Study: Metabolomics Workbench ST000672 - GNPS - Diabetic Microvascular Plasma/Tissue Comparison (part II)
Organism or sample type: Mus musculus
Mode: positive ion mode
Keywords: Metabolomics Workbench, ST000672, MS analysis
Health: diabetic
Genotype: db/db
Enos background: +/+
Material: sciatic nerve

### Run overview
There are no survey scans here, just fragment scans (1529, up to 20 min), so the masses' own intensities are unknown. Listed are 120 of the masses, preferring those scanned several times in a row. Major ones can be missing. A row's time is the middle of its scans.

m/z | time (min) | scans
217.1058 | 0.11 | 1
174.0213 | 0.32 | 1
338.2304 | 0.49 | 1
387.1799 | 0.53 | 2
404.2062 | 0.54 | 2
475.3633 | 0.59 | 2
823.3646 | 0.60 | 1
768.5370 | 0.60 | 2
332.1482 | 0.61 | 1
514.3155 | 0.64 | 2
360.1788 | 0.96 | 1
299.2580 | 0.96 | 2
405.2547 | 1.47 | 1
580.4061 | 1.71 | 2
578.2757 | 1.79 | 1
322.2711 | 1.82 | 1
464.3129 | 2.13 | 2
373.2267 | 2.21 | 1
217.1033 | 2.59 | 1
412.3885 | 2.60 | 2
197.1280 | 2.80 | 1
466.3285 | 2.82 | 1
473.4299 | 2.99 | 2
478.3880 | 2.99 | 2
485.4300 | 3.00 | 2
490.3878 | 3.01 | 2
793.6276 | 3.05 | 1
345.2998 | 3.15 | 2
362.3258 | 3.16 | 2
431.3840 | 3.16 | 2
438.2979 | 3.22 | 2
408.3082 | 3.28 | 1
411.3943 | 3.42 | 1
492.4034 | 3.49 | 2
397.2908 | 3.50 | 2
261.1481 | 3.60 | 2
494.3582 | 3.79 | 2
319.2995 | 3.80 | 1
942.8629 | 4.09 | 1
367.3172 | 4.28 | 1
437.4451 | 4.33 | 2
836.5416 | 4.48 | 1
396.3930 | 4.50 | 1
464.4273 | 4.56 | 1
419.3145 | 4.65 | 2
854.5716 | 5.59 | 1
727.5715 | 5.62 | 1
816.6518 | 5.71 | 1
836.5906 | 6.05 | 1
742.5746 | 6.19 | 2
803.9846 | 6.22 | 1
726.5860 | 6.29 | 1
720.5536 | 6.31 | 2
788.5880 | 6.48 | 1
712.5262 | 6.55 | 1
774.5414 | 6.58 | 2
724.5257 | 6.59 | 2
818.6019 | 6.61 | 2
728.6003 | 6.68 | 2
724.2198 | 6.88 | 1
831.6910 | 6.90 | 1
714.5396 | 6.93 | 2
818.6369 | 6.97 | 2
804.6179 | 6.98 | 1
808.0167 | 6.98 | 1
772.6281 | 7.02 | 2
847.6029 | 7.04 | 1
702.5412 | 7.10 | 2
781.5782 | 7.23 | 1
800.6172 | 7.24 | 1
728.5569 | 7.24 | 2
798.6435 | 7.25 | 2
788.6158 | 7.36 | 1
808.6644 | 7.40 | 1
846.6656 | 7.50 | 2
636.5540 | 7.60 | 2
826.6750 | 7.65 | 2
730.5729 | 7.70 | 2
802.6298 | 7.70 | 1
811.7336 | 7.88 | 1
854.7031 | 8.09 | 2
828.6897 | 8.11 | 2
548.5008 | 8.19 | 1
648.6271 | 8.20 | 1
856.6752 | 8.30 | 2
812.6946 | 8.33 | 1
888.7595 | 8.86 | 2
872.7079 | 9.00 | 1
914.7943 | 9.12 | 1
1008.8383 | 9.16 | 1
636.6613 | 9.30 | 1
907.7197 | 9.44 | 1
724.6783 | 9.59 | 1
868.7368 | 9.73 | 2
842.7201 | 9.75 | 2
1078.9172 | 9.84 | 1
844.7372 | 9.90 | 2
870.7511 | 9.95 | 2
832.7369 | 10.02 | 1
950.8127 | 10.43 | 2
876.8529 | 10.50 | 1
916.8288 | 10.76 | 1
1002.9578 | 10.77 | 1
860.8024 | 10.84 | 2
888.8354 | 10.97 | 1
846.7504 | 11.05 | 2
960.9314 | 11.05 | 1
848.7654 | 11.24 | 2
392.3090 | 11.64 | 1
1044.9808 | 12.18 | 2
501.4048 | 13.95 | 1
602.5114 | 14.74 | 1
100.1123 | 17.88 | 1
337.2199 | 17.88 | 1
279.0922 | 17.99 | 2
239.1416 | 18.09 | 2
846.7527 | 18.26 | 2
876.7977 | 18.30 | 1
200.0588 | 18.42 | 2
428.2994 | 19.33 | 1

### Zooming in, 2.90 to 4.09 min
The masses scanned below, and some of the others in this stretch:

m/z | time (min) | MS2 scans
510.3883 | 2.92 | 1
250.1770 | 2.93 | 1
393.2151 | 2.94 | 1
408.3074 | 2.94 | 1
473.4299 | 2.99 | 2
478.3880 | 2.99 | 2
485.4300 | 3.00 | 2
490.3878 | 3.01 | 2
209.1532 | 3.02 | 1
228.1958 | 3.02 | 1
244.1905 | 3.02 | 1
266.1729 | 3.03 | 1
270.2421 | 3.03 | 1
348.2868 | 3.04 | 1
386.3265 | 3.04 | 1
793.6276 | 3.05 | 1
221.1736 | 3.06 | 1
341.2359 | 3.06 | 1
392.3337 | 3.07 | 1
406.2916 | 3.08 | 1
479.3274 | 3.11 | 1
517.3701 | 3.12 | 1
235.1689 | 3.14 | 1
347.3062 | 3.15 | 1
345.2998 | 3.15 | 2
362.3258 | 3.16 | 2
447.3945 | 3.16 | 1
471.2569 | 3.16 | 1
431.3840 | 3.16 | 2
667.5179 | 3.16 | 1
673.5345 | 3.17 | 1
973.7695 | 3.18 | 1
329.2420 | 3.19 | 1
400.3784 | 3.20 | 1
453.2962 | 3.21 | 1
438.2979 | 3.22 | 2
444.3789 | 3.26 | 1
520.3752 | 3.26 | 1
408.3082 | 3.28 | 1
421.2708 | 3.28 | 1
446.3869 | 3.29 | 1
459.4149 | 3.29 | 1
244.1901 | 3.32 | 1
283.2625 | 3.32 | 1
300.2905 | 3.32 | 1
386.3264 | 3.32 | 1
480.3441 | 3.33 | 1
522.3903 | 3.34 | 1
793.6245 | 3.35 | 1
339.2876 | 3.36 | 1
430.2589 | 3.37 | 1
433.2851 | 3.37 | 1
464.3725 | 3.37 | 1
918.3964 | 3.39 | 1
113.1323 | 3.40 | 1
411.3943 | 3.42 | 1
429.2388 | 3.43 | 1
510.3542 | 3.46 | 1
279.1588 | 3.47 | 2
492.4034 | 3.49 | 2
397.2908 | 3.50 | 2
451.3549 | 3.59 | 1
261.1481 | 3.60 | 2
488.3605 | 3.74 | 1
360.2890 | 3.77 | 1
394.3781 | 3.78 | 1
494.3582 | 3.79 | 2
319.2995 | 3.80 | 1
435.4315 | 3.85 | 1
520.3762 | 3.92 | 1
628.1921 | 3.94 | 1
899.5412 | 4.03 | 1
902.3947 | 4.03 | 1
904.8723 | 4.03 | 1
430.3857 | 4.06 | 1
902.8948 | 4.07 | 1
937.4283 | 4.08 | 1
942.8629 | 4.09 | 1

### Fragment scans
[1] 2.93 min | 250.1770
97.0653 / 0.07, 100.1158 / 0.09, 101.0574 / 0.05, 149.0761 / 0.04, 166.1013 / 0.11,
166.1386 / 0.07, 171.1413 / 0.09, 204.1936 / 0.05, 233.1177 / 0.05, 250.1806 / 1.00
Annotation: Low-mass fragments fit 97.0653 C6H9O+. No formula scored well. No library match.

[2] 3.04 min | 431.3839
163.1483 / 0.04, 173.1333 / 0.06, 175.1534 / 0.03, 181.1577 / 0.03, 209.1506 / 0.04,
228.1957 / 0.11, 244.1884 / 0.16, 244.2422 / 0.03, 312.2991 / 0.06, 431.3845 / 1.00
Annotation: Low-mass fragments fit 173.1333 C13H17+, 163.1483 C12H19+. No formula scored well. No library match.

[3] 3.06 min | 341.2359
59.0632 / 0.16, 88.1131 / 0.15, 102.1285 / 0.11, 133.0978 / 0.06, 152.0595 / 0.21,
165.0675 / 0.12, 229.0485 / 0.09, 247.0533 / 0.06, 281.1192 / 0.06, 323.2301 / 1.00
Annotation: Low-mass fragments fit 102.1285 C6H16N+, 88.1131 C5H14N+. No formula scored well. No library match.

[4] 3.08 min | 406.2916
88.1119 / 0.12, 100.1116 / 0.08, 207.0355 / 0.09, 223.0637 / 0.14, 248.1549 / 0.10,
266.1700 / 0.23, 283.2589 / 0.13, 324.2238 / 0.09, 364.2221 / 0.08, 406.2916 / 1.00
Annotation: Low-mass fragments fit 100.1116 C6H14N+, 88.1119 C5H14N+. No formula scored well. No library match.

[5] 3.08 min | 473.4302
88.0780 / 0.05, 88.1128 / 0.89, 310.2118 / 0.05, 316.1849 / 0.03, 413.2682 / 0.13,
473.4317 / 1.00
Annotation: Low-mass fragments fit 88.1128 C5H14N+. Candidate ion formulas, none certain: C27H57N2O4+ 0.22. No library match.

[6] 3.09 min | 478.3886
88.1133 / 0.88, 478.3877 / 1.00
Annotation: Ion formula probably C29H52NO4+. (p = 0.87).
Peak formulas, by exact mass:
  m/z 478.3877 C29H52NO4+ precursor
  m/z 88.1133 C5H14N+

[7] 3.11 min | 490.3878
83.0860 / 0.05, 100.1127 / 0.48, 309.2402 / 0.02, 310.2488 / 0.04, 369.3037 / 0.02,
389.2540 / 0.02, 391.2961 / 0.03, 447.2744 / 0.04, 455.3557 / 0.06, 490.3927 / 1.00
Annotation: Ion formula probably C30H52NO4+. (p = 0.51). Likely class: Steroids and steroid derivatives.
Peak formulas, by exact mass:
  m/z 490.3927 C30H52NO4+ precursor
  m/z 455.3557 C30H47O3+ (loss of H2O + NH3)
  m/z 100.1127 C6H14N+
  m/z 83.0860 C6H11+

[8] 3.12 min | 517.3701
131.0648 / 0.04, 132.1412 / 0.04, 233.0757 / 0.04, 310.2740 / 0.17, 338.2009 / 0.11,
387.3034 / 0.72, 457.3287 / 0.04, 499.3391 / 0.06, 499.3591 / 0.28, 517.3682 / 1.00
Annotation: Ion formula C26H54NaO8+; adduct and structure open. This ion alone may not settle the call.

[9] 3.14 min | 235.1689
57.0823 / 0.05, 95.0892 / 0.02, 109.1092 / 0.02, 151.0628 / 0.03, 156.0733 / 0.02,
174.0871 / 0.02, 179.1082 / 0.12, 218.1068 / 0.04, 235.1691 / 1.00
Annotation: Ion formula probably C15H23O2+.

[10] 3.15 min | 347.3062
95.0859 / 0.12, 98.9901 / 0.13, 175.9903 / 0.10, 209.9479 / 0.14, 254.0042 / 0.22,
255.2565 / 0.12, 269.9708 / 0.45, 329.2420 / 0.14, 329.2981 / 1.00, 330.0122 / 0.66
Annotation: Losses from the precursor: H2O to 329.2981. Low-mass fragments fit 95.0859 C7H11+. No formula scored well. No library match.

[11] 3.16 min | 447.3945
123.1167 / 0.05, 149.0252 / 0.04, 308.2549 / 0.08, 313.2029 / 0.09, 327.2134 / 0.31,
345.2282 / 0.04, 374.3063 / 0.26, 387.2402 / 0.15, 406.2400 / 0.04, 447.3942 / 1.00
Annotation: Ion formula probably C28H51N2O2+.

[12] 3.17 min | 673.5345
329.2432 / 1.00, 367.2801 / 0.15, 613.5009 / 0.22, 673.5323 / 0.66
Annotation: Candidate ion formulas, none certain: C37H73N2O8+ 0.26. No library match.

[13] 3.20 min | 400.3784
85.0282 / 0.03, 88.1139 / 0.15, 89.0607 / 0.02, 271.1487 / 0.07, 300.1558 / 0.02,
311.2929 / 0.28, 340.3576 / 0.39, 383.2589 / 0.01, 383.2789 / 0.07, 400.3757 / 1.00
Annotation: Losses from the precursor: C2H4O2 to 340.3576. Low-mass fragments fit 89.0607 C4H9O2+, 85.0282 C4H5O2+. No formula scored well. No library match.

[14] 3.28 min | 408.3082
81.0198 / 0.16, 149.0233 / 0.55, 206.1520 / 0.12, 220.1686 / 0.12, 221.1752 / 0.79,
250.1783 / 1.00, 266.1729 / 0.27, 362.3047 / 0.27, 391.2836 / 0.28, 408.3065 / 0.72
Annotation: Losses from the precursor: NH3 to 391.2836, CH2O2 to 362.3047. No formula scored well. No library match.

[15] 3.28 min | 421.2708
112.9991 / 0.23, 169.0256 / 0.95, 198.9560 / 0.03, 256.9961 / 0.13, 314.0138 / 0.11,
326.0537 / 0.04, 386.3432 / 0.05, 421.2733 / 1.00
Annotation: Candidate ion formulas, none certain: C21H42O6P+ 0.13. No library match.

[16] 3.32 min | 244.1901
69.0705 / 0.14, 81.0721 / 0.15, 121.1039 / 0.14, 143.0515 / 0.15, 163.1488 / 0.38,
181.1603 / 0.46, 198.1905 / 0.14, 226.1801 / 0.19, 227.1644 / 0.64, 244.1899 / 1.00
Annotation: Ion formula C13H26NO3+; adduct and structure open. This ion alone may not settle the call.

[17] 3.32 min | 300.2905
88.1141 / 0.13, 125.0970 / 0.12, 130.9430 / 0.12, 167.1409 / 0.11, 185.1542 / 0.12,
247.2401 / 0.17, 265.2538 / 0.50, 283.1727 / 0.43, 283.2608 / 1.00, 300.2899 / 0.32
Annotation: Ion formula C18H38NO2+; adduct and structure open. This scan alone may not settle the call.

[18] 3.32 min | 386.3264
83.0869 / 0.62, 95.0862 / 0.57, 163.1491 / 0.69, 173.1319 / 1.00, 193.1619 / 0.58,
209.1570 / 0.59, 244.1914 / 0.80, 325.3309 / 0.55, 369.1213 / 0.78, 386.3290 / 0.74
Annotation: Low-mass fragments fit 163.1491 C12H19+, 95.0862 C7H11+. No formula scored well. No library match.

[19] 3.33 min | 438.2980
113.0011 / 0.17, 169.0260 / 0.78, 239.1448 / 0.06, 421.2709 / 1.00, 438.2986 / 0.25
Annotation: Candidate ion formulas, none certain: C21H45NO6P+ 0.36. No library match.

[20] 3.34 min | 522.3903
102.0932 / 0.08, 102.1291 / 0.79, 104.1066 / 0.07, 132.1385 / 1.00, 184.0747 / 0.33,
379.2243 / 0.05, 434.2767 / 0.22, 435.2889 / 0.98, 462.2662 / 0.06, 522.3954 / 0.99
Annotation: Ion formula probably C27H57NO6P+. (p = 0.78).
Peak formulas, by exact mass:
  m/z 522.3954 C27H57NO6P+ precursor
  m/z 435.2889 C22H44O6P+ (loss of C5H13N)
  m/z 379.2243 C18H36O6P+
  m/z 184.0747 C5H15NO4P+
  m/z 132.1385 C7H18NO+
  m/z 104.1066 C5H14NO+

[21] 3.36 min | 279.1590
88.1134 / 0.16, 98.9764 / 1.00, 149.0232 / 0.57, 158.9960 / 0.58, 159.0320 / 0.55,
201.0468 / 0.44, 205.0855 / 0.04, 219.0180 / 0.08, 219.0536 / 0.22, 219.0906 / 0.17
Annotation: Reads as calcium adduct ion (CaC10H27N2O4+). (p = 0.73)

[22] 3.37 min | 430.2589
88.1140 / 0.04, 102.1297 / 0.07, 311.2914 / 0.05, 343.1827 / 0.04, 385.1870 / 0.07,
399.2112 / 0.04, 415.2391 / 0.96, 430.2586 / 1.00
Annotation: No formula scored well. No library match.

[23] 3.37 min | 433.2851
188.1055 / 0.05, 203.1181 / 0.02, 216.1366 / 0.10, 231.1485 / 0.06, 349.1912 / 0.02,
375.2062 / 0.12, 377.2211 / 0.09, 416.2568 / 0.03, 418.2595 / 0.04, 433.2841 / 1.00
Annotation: [M+H]+ of C28H36N2O2, probably CCOc1ccc2c(c1)C(C)=CC(C)(C)N2c1cc(OCC)cc2c1NC(C)(C)C=C2C. (p = 0.71). Likely class: Quinolines and derivatives.
Peak formulas, by exact mass:
  m/z 433.2841 C28H37N2O2+ precursor
  m/z 418.2595 C27H34N2O2+•
  m/z 416.2568 C28H34NO2+ (loss of NH3)
  m/z 377.2211 C24H29N2O2+ (loss of C4H8)
  m/z 375.2062 C24H27N2O2+ (loss of C4H10)
  m/z 349.1912 C22H25N2O2+ (loss of C6H12)
  m/z 231.1485 C14H19N2O+
  m/z 203.1181 C12H15N2O+
Ranked candidates for C28H36N2O2 [M+H]+:
  CCOc1ccc2c(c1)C(C)=CC(C)(C)N2c1cc(OCC)cc2c1NC(C)(C)C=C2C 0.71
  other 0.29

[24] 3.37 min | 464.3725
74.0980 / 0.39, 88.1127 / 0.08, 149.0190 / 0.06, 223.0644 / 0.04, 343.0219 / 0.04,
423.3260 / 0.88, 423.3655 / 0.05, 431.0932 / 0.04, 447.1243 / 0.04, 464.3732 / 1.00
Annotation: Ion formula C28H50NO4+; adduct and structure open. This scan alone may not settle the call.

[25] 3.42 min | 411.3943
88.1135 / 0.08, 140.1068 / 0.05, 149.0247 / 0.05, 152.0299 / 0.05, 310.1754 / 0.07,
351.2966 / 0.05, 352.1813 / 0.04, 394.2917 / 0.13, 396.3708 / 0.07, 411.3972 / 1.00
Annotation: No formula scored well. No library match.

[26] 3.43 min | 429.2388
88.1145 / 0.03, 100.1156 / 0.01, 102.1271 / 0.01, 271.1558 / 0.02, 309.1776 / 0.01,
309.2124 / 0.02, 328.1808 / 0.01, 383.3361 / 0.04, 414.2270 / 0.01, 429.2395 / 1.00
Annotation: Low-mass fragments fit 102.1271 C6H16N+. No formula scored well. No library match.

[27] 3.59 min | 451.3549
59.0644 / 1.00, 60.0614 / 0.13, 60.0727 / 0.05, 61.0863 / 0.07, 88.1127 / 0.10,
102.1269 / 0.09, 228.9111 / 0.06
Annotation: Ion formula probably C29H48NaO2+. This ion alone may not settle the call.

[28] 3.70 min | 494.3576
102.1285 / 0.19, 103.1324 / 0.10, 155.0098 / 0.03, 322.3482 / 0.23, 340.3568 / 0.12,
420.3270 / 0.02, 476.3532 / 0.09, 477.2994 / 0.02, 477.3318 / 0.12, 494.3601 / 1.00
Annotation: Probably LPE O-20:1, C25H52NO6P, as [M+H]+. (p = 0.80).
Peak formulas, by exact mass:
  m/z 494.3601 C25H53NO6P+ precursor
  m/z 477.3318 C25H50O6P+ (loss of NH3)
  m/z 476.3532 C25H51NO5P+ (loss of H2O)
  m/z 420.3270 C22H47NO4P+ (loss of C3H6O2)
  m/z 340.3568 C22H46NO+
  m/z 322.3482 C22H44N+
  m/z 155.0098 C3H8O5P+
  m/z 102.1285 C6H16N+

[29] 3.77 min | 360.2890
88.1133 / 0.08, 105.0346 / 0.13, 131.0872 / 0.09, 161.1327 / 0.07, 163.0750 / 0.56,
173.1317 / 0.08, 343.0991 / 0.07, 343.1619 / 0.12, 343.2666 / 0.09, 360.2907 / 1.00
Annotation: Ion formula probably C23H38NO2+. This scan alone may not settle the call. (p = 0.75).
Peak formulas, by exact mass:
  m/z 360.2907 C23H38NO2+ precursor
  m/z 173.1317 C13H17+
  m/z 163.0750 C10H11O2+
  m/z 161.1327 C12H17+
  m/z 105.0346 C7H5O+
  m/z 88.1133 C5H14N+

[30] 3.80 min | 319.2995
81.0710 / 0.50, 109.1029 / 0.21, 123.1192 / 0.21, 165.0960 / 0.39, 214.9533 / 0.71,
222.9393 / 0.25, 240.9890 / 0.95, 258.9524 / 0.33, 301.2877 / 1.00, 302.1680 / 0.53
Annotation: Low-mass fragments fit 81.0710 C6H9+. No formula scored well. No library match.

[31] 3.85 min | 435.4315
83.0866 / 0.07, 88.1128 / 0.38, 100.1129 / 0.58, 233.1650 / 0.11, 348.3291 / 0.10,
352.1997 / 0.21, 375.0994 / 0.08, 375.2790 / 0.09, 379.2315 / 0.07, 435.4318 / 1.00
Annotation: Low-mass fragments fit 100.1129 C6H14N+, 88.1128 C5H14N+, 83.0866 C6H11+. No formula scored well. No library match.

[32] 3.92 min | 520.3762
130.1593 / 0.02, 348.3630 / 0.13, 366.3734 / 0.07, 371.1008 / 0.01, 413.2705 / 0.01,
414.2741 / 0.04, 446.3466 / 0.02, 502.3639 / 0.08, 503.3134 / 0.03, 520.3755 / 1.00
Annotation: Probably LPC O-19:2, C27H54NO6P, as [M+H]+. (p = 0.77).
Peak formulas, by exact mass:
  m/z 520.3755 C27H55NO6P+ precursor
  m/z 502.3639 C27H53NO5P+ (loss of H2O)
  m/z 366.3734 C24H48NO+
  m/z 348.3630 C24H46N+
  m/z 130.1593 C8H20N+

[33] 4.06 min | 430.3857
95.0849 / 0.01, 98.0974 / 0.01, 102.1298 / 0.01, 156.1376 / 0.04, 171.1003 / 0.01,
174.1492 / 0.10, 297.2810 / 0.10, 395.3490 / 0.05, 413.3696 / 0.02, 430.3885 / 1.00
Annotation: Losses from the precursor: H2O + NH3 to 395.3490. Low-mass fragments fit 98.0974 C6H12N+. No formula scored well. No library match.

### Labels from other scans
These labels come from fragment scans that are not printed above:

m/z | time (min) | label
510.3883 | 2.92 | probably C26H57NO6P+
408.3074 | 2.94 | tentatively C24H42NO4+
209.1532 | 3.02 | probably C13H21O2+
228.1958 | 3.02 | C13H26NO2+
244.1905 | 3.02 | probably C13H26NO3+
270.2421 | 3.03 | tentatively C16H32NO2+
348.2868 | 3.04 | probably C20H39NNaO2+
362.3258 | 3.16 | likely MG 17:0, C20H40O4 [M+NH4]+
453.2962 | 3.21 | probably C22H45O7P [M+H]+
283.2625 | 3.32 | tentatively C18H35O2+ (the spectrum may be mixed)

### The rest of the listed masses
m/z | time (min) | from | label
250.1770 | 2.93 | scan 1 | no label
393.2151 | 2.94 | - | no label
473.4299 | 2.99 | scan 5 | no label
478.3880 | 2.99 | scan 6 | tentatively C29H52NO4+
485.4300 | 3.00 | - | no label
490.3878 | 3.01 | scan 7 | tentatively C30H52NO4+
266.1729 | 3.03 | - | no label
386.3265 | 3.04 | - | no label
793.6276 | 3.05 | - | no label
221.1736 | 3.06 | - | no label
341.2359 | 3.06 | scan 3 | no label
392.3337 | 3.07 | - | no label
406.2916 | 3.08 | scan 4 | no label
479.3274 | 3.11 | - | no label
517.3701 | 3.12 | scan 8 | probably C26H54NaO8+
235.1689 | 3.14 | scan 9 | tentatively C15H23O2+
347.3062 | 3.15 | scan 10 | no label
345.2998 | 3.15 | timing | probably [M+H]+ of the molecule that gives 362.3258 (likely MG 17:0)
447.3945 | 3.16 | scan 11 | tentatively C28H51N2O2+
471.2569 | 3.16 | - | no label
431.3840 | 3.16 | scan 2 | no label
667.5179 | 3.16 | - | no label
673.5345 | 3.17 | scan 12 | no label
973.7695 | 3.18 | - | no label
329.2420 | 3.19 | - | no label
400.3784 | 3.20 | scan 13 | no label
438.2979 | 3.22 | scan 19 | no label
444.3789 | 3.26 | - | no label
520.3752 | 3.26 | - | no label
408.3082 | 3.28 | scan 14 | no label
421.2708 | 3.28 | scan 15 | no label
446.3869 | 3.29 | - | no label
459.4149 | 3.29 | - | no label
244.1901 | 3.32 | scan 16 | probably C13H26NO3+
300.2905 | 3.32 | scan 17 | probably C18H38NO2+
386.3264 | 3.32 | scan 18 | no label
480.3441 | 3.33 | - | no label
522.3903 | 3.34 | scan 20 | tentatively C27H57NO6P+
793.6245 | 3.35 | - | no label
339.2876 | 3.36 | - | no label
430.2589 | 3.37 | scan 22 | no label
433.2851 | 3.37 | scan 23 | likely CCOc1ccc2c(c1)C(C)=CC(C)(C)N2c1cc(OCC)cc2c1NC(C)(C)C=C2C, C28H36N2O2 [M+H]+, usually a lab contaminant
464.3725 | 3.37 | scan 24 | probably C28H50NO4+
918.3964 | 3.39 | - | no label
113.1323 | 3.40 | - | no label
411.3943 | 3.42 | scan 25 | no label
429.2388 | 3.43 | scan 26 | no label
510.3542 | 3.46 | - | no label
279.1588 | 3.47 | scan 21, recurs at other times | probably a calcium adduct ion (perhaps background, or a peak's tail)
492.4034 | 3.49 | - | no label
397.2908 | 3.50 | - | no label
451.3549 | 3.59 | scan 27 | tentatively C29H48NaO2+
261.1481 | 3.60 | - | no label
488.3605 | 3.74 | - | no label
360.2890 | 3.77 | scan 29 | tentatively C23H38NO2+
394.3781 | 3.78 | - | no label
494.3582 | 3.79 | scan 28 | likely LPE O-20:1, C25H52NO6P [M+H]+
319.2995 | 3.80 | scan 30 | no label
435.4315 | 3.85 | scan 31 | no label
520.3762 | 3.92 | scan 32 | likely LPC O-19:2, C27H54NO6P [M+H]+
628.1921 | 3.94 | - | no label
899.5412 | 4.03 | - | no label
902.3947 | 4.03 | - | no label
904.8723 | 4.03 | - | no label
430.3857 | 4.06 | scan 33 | no label
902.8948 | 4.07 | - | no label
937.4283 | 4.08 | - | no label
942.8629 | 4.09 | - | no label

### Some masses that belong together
- At 3.16 min, 2 masses probably come from one molecule, likely MG 17:0 (C20H40O4): 362.3258 [M+NH4]+ and 345.2998 [M+H]+.